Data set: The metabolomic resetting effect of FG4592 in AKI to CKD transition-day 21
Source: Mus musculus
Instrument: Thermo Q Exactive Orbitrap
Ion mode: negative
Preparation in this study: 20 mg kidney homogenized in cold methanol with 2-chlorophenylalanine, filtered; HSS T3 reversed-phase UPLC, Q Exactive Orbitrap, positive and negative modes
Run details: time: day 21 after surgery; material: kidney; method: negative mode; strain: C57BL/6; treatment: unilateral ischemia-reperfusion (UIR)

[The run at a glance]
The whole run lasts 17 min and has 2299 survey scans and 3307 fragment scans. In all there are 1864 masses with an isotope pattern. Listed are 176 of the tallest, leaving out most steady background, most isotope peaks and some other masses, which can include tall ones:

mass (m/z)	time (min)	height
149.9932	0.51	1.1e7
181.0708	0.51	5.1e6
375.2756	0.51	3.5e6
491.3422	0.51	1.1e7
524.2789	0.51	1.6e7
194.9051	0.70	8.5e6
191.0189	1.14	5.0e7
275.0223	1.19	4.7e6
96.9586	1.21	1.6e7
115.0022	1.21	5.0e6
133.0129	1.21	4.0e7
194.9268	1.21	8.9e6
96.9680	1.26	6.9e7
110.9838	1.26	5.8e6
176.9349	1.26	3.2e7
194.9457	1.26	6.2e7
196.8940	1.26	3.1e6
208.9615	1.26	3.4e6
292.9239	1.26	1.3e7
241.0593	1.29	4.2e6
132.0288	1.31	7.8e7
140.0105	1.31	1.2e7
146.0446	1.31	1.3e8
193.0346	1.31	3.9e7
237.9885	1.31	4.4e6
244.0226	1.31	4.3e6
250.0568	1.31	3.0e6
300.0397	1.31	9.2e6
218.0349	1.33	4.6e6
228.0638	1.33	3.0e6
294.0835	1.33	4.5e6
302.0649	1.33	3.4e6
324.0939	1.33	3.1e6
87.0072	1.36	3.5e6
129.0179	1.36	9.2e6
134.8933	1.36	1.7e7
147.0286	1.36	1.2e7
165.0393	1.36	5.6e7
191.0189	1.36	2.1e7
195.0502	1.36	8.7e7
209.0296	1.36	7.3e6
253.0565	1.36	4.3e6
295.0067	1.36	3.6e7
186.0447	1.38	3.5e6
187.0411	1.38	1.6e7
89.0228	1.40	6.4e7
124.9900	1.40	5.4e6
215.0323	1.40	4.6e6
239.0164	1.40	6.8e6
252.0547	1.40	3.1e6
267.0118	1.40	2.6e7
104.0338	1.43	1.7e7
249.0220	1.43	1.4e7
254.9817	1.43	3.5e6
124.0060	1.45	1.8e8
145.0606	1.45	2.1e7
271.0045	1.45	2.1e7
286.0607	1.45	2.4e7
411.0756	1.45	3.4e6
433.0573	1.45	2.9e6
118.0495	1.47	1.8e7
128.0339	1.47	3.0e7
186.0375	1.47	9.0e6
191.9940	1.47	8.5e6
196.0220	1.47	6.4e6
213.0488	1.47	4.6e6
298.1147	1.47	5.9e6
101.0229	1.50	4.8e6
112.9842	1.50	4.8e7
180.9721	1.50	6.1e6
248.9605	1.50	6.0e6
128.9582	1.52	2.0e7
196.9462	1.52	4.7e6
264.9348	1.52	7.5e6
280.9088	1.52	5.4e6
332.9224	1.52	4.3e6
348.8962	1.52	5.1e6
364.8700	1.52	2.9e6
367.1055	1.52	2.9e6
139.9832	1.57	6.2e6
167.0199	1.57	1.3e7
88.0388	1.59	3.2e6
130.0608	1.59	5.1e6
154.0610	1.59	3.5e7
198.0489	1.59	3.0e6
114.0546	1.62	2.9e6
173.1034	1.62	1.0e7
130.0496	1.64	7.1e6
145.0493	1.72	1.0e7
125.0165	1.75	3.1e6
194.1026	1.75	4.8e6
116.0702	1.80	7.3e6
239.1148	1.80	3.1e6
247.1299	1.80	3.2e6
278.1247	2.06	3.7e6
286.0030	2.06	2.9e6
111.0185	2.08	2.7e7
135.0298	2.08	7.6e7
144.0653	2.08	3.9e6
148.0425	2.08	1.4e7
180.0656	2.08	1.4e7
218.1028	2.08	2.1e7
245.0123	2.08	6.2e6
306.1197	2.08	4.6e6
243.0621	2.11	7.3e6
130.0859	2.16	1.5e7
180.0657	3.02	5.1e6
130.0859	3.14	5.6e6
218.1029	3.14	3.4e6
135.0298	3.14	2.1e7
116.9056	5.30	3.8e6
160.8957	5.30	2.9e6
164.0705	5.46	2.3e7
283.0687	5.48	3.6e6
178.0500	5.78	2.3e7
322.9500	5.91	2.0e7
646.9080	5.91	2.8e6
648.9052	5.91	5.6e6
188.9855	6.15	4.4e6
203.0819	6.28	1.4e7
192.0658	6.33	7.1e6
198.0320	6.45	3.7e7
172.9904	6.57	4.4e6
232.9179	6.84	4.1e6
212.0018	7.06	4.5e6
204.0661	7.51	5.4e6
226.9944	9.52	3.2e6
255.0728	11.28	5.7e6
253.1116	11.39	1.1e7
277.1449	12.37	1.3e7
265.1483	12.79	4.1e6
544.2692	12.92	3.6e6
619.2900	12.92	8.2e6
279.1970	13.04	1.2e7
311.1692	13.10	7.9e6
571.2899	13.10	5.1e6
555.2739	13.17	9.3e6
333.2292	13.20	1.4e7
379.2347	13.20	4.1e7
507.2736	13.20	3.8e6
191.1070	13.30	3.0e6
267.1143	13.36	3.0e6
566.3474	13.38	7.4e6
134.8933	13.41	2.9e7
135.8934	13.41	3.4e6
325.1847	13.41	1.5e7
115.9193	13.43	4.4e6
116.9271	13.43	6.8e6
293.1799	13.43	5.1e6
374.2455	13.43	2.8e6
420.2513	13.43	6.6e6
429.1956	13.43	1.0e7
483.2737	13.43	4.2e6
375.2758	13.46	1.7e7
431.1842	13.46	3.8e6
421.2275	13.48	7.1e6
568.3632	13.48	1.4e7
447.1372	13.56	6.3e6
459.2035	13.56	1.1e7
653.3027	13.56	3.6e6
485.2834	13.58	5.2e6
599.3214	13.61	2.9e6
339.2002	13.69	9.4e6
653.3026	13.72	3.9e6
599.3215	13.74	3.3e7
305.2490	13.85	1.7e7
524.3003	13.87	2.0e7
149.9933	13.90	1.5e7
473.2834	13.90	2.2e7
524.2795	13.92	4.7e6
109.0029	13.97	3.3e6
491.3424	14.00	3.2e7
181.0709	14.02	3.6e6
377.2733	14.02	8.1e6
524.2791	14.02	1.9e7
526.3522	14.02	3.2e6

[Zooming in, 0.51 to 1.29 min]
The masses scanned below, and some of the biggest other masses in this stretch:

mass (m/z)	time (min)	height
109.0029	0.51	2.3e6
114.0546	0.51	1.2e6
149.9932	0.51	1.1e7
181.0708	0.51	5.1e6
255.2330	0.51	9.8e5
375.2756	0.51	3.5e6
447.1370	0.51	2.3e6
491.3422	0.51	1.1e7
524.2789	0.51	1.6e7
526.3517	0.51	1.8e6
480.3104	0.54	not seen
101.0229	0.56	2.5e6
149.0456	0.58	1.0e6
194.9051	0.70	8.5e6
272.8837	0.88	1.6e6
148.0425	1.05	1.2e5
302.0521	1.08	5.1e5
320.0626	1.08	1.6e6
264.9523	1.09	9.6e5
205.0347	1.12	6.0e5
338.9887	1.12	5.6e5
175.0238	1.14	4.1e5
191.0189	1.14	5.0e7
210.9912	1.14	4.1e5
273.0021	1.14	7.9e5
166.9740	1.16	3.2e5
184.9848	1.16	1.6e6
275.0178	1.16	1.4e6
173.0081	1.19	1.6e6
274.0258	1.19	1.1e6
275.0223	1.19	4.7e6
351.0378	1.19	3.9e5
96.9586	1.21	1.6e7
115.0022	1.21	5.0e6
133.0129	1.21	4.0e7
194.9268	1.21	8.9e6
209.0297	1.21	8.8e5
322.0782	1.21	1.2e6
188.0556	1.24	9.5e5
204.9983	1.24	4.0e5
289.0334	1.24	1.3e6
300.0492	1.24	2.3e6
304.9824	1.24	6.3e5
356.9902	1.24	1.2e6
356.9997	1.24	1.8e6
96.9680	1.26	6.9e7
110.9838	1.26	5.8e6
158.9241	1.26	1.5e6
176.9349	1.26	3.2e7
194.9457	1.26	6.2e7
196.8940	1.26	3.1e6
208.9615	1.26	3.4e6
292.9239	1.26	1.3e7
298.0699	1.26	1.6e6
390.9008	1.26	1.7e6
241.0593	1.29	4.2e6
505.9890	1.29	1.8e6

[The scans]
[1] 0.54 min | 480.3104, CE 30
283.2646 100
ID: Likely the lipid LPE 18:0 (C23H48NO7P, [M-H]-).

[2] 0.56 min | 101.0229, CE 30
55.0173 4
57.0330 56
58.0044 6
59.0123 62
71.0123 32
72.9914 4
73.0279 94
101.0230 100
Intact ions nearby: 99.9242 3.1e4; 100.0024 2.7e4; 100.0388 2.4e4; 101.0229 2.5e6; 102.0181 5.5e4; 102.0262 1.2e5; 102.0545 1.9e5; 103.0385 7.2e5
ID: Mass differences fit CO to 73.0279, CH2O to 71.0123, C2H2O to 59.0123, CO2 to 57.0330. By mass alone: 73.0279 C3H5O2-, 71.0123 C3H3O2-, 59.0123 C2H3O2-, 57.0330 C3H5O-.

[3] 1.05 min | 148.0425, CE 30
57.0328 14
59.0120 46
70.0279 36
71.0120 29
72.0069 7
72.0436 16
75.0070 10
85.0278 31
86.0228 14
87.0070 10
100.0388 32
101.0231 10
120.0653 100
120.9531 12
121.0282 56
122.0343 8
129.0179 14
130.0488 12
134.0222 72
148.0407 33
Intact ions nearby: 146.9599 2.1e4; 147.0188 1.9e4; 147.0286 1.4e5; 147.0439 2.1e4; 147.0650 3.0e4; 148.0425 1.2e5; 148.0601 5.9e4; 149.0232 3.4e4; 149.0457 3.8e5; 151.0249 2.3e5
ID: Mass differences fit CH4S to 100.0388. By mass alone: 86.0228 C3H4NO2-, 72.0436 C3H6NO-, 71.0120 C3H3O2-, 70.0279 C3H4NO-, 59.0120 C2H3O2-, 57.0328 C3H5O-.

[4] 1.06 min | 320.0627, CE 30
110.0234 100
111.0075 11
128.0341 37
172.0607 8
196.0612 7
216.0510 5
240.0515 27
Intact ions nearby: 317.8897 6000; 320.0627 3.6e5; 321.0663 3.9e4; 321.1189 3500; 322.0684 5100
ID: C11H14NO10-; most likely C11H15NO10 as [M-H]-. No structure assigned.
Peak assignments: m/z 110.0234 C5H4NO2-; m/z 111.0075 C5H3O3-; m/z 128.0341 C5H6NO3-; m/z 172.0607 C7H10NO4-; m/z 216.0510 C8H10NO6-
Possible structures for C11H15NO10 [M-H]- (probability): O=C(O)CCC(NC(=O)CC(O)(CC(=O)O)C(=O)O)C(=O)O (47%); O=C(O)CCC(NC(=O)C(O)(CC(=O)O)CC(=O)O)C(=O)O (30%); none of these (23%)

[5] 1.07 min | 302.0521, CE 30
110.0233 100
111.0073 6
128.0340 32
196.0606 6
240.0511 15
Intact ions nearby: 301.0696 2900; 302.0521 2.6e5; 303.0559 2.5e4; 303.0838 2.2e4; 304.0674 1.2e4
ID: C11H12NO9-; most likely C11H13NO9 as [M-H]-. No structure assigned. Class: Carboxylic acids and derivatives.
Peak assignments: m/z 110.0233 C5H4NO2-; m/z 111.0073 C5H3O3-; m/z 128.0340 C5H6NO3-; m/z 196.0606 C9H10NO4-
Possible structures for C11H13NO9 [M-H]- (probability): O=C(O)CCC(C(=O)O)N1C(=O)CC(O)(CC(=O)O)C1=O (12%); O=C(O)C=C(CC(=O)NC(CCC(=O)O)C(=O)O)C(=O)O (in silico) (11%); none of these (77%)

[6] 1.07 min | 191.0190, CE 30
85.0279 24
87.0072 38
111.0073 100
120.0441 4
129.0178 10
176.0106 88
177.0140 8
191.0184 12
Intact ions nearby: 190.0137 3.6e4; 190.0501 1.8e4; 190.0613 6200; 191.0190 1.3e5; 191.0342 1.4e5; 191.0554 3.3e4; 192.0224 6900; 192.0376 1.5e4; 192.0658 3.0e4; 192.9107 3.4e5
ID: The ion is C6H7O7-.
Peak assignments: m/z 85.0279 C4H5O2-; m/z 87.0072 C3H3O3-; m/z 111.0073 C5H3O3-; m/z 129.0178 C5H5O4-; m/z 191.0184 C6H7O7- precursor

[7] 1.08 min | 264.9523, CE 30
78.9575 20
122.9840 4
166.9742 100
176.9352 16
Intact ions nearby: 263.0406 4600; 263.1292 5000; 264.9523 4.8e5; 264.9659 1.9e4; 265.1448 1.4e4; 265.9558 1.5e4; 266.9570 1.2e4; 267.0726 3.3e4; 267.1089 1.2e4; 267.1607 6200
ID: Likely 2,3-Bisphosphoglyceric acid, O=C(O)C(COP(=O)(O)O)OP(=O)(O)O (C3H8O10P2, [M-H]-).
Peak assignments: m/z 78.9575 O3P- metaphosphate; m/z 122.9840 C2H4O4P-; m/z 166.9742 C3H4O6P-; m/z 176.9352 H3O7P2-
Possible structures for C3H8O10P2 [M-H]- (probability): 2,3-Bisphosphoglyceric acid, O=C(O)C(COP(=O)(O)O)OP(=O)(O)O (81%); O=C(O)C(CO)OP(=O)(O)OP(=O)(O)O (3%); none of these (16%)

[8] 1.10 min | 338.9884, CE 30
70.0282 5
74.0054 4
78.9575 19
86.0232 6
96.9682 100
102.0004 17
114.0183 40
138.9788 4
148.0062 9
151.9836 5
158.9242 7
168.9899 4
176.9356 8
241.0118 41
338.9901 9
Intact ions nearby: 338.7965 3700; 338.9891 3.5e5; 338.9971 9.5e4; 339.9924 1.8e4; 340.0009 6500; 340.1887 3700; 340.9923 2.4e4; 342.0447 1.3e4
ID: The ion is C6H13O12P2-.
Peak assignments: m/z 78.9575 O3P-; m/z 96.9682 H2O4P-; m/z 138.9788 C2H4O5P-; m/z 168.9899 C3H6O6P-

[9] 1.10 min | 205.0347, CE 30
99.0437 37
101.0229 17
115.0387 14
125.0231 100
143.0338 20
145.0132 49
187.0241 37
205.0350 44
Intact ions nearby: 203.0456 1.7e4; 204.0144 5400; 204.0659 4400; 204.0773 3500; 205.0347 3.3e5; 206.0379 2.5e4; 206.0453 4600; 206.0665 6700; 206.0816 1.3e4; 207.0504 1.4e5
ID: The ion is C7H9O7-.
Peak assignments: m/z 99.0437 C5H7O2-; m/z 101.0229 C4H5O3-; m/z 115.0387 C5H7O3-; m/z 125.0231 C6H5O3-; m/z 143.0338 C6H7O4-; m/z 145.0132 C5H5O5-; m/z 187.0241 C7H7O6-; m/z 205.0350 C7H9O7- precursor

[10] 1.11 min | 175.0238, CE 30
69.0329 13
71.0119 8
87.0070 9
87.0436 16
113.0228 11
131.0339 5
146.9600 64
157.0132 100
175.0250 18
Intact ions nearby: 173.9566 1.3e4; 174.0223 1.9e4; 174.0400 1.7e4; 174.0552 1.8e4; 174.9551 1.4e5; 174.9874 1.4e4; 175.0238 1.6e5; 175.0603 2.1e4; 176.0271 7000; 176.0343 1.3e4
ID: The ion is C6H7O6-.
Peak assignments: m/z 69.0329 C4H5O-; m/z 71.0119 C3H3O2-; m/z 87.0070 C3H3O3-; m/z 87.0436 C4H7O2-; m/z 113.0228 C5H5O3-; m/z 131.0339 C5H7O4-; m/z 157.0132 C6H5O5-; m/z 175.0250 C6H7O6- precursor

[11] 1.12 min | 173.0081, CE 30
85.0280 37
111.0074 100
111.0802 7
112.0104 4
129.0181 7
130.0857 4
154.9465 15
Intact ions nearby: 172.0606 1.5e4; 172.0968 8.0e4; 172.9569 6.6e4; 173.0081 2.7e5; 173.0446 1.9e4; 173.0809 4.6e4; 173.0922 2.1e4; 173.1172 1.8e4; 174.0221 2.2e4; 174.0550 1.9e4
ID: The ion is C6H5O6-.
Peak assignments: m/z 85.0280 C4H5O2-; m/z 111.0074 C5H3O3-; m/z 129.0181 C5H5O4-

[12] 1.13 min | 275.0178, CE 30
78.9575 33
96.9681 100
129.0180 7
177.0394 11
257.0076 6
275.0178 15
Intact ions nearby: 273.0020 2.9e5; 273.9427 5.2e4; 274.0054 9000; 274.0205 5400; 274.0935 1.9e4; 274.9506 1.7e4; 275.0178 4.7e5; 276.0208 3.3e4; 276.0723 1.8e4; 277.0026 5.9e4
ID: Level 2: 6-phosphogluconic acid | C6H13O10P | [M-H]- | O=C(O)C(O)C(O)C(O)C(O)COP(=O)(O)O.
Peak assignments: m/z 78.9575 O3P- metaphosphate; m/z 96.9681 H2O4P- dihydrogen phosphate; m/z 129.0180 C5H5O4-; m/z 177.0394 C6H9O6- from *CC(O)C(O)C(O)C(O)C(=O)O; m/z 275.0178 C6H12O10P- precursor

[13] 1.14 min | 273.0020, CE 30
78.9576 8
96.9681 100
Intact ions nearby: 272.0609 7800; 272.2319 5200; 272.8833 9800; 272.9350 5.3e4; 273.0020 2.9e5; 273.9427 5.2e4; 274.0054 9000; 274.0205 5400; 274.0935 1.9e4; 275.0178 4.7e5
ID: C6H10O10P-; most likely C6H11O10P as [M-H]-. No structure assigned.
Peak assignments: m/z 78.9576 O3P-; m/z 96.9681 H2O4P-
Possible structures for C6H11O10P [M-H]- (probability): glucuronic acid 1-phosphate, O=C(O)C1OC(OP(=O)(O)O)C(O)C(O)C1O (12%); 6-phospho-2-dehydro-gluconate, O=C(O)C(=O)C(O)C(O)C(O)COP(=O)(O)O (10%); 2,3,4-trihydroxy-6-oxo-5-phosphonooxyhexanoic acid, O=CC(OP(=O)(O)O)C(O)C(O)C(O)C(=O)O (6%); 4,5,6-trihydroxy-2-oxo-3-phosphonooxyhexanoic acid, O=C(O)C(=O)C(OP(=O)(O)O)C(O)C(O)CO (4%); none of these (68%)

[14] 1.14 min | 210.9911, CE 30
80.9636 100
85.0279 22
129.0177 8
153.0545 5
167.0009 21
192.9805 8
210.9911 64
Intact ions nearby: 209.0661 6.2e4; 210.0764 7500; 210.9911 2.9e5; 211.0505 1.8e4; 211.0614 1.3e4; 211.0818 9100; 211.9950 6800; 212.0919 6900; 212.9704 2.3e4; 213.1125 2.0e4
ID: C5H7O7S-; most likely C5H8O7S as [M-H]-. No structure assigned.
Peak assignments: m/z 80.9636 HO3S-; m/z 85.0279 C4H5O2-; m/z 129.0177 C5H5O4-; m/z 167.0009 C4H7O5S-; m/z 192.9805 C5H5O6S-; m/z 210.9911 C5H7O7S- precursor
Possible structures for C5H8O7S [M-H]- (probability): 2-(sulfomethyl)butanedioic acid, O=C(O)CC(CS(=O)(=O)O)C(=O)O (7%); 3-sulfopentanedioic acid, O=C(O)CC(CC(=O)O)S(=O)(=O)O (6%); none of these (87%)

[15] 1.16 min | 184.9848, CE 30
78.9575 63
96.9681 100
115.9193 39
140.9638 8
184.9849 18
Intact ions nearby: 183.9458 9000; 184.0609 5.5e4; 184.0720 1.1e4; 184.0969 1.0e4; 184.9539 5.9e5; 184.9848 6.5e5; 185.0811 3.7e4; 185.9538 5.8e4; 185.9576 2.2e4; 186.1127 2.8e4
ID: [M-H]- of C3H7O7P; best candidate, uncertain: 3-phosphoglyceric acid, O=C(O)C(O)COP(=O)(O)O.
Peak assignments: m/z 78.9575 O3P-; m/z 96.9681 H2O4P-; m/z 184.9849 C3H6O7P- precursor
Possible structures for C3H7O7P [M-H]- (probability): 3-phosphoglyceric acid, O=C(O)C(O)COP(=O)(O)O (57%); 2-phosphoglyceric acid, O=C(O)C(CO)OP(=O)(O)O (22%); phosphono 2,3-dihydroxypropanoate, O=C(OP(=O)(O)O)C(O)CO (3%); none of these (18%)

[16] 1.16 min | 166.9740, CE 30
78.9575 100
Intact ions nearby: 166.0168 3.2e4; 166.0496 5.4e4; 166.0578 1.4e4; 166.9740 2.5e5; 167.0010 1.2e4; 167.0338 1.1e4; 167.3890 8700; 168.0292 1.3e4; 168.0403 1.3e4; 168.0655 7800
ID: Appears at about the same time as scan 15, and the two masses fit one molecule, C3H7O7P, as [M-H]- there and [M-H-H2O]- here. So this ion is probably C3H4O6P-.
Peak assignments: m/z 78.9575 O3P-
Possible structures for C3H5O6P [M-H]- (probability): Phosphoenolpyruvate, C=C(OP(=O)(O)O)C(=O)O (14%); phosphono 2-hydroxyprop-2-enoate, C=C(O)C(=O)OP(=O)(O)O (5%); Phosphonopyruvate, O=C(O)C(=O)CP(=O)(O)O (5%); none of these (76%)

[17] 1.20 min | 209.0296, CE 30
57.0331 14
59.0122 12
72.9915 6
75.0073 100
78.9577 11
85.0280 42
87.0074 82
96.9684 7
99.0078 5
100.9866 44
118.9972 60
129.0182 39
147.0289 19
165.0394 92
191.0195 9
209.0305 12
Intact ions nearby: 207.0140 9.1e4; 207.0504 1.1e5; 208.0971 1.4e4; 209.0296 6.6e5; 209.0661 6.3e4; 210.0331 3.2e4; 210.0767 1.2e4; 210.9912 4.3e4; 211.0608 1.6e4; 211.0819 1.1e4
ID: The ion is C6H9O8-.
Peak assignments: m/z 57.0331 C3H5O-; m/z 59.0122 C2H3O2-; m/z 72.9915 C2HO3-; m/z 75.0073 C2H3O3-; m/z 85.0280 C4H5O2-; m/z 87.0074 C3H3O3-; m/z 99.0078 C4H3O3-; m/z 100.9866 C3HO4-; m/z 118.9972 C3H3O5-; m/z 129.0182 C5H5O4-; m/z 147.0289 C5H7O5-; m/z 165.0394 C5H9O6-; m/z 209.0305 C6H9O8- precursor

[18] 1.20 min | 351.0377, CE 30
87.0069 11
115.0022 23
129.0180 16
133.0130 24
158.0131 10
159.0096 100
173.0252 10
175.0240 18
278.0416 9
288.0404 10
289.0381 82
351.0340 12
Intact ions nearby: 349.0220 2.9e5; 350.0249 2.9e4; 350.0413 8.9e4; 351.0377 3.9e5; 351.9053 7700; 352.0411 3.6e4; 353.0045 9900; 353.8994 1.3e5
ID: By mass alone: 115.0022 C4H3O4-, 87.0069 C3H3O3-.

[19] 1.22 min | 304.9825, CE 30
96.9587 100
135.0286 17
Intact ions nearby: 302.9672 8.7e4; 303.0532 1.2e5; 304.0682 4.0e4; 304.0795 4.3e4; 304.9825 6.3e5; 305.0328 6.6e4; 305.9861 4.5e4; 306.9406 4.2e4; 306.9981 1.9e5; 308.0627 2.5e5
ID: Tentative formulas, best first: C10H4F3N2O4S-, score 0.46; C5H10N2O9PS-, score 0.12.

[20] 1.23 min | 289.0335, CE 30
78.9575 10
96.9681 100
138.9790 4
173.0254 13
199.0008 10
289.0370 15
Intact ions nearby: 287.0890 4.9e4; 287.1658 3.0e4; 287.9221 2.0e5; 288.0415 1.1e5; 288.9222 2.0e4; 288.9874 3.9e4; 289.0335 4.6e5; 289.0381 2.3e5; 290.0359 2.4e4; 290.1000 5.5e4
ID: [M-H]- of C7H15O10P; best candidate, uncertain: Sedoheptulose 7-phosphate, O=C(CO)C(O)C(O)C(O)C(O)COP(=O)(O)O.
Peak assignments: m/z 78.9575 O3P-; m/z 96.9681 H2O4P-; m/z 138.9790 C2H4O5P-; m/z 199.0008 C4H8O7P-
Possible structures for C7H15O10P [M-H]- (probability): Sedoheptulose 7-phosphate, O=C(CO)C(O)C(O)C(O)C(O)COP(=O)(O)O (54%); O=P(O)(O)OCC1OC(O)(CO)C(O)C(O)C1O (5%); none of these (41%)

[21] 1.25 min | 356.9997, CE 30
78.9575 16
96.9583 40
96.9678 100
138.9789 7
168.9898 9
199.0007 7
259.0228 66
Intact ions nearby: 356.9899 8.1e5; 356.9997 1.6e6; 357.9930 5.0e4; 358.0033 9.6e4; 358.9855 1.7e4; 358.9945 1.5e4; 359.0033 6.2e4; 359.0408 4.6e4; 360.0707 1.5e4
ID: The ion is C6H15O13P2-.
Peak assignments: m/z 78.9575 O3P-; m/z 96.9678 H2O4P-; m/z 138.9789 C2H4O5P-; m/z 168.9898 C3H6O6P-; m/z 199.0007 C4H8O7P-

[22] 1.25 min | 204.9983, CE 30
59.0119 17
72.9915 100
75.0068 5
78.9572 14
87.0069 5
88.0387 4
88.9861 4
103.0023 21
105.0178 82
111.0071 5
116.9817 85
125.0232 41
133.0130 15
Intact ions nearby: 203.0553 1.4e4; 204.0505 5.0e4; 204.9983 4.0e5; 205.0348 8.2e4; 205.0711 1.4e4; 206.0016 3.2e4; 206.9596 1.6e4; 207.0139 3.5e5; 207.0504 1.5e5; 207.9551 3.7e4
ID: Tentative formulas, best first: C6H5O8-, score 0.80. Top candidate: [M-H]- of C6H6O8. If C6H5O8-: assigned product ions: 133.0130 C4H5O5-, 116.9817 C3HO5-, 105.0178 C3H5O4-, 103.0023 C3H3O4-, 88.9861 C2HO4-, 87.0069 C3H3O3-, 75.0068 C2H3O3-, 72.9915 C2HO3-.

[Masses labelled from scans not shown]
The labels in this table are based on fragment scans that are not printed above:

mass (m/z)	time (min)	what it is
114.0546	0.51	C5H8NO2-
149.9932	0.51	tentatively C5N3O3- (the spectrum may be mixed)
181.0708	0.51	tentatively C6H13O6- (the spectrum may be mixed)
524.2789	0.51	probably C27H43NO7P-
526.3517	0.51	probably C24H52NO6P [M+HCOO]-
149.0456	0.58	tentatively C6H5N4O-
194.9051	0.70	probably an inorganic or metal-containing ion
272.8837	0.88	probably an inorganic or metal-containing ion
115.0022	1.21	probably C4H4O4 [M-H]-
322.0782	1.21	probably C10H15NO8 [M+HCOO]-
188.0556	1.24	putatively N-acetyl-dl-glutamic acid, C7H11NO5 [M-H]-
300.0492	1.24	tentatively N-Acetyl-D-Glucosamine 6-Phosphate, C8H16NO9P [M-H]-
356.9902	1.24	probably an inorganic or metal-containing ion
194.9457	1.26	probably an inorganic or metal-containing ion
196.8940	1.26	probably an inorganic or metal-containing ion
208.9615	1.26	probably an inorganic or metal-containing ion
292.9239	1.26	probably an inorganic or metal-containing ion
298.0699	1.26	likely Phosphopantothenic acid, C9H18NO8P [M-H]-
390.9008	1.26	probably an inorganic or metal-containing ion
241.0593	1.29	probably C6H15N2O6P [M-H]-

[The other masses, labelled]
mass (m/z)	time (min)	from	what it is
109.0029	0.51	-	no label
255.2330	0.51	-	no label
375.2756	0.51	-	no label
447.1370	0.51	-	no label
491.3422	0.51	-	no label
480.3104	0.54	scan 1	likely LPE 18:0, C23H48NO7P [M-H]- (not in the survey scan, so doubtful)
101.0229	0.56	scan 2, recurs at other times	no label (perhaps background, or a peak's tail)
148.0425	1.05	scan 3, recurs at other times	no label (perhaps background, or a peak's tail)
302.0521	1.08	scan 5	probably C11H13NO9 [M-H]-
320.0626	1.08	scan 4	probably C11H15NO10 [M-H]-
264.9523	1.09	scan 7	likely 2,3-Bisphosphoglyceric acid, C3H8O10P2 [M-H]-
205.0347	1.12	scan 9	C7H9O7-
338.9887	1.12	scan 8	C6H13O12P2-
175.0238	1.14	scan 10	C6H7O6-
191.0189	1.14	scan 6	C6H7O7-
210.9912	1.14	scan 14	probably C5H8O7S [M-H]-
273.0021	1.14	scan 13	probably C6H11O10P [M-H]-
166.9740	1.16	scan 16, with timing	probably [M-H-H2O]- of the molecule that gives 184.9848 (tentatively 3-phosphoglyceric acid)
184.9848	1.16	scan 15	tentatively 3-phosphoglyceric acid, C3H7O7P [M-H]-
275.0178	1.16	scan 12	putatively 6-phosphogluconic acid, C6H13O10P [M-H]-
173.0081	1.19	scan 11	C6H5O6-
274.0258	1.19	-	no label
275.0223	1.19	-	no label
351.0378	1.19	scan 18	no label
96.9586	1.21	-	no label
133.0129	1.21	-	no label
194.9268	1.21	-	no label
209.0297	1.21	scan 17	C6H9O8-
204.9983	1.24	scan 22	no label
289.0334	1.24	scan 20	tentatively Sedoheptulose 7-phosphate, C7H15O10P [M-H]-
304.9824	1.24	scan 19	no label
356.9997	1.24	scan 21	C6H15O13P2-
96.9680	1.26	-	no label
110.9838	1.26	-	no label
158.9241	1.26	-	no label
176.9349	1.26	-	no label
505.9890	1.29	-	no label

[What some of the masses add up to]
- At 1.16 min, 2 masses probably come from one molecule, tentatively 3-phosphoglyceric acid (C3H7O7P): 184.9848 [M-H]- and 166.9740 [M-H-H2O]-.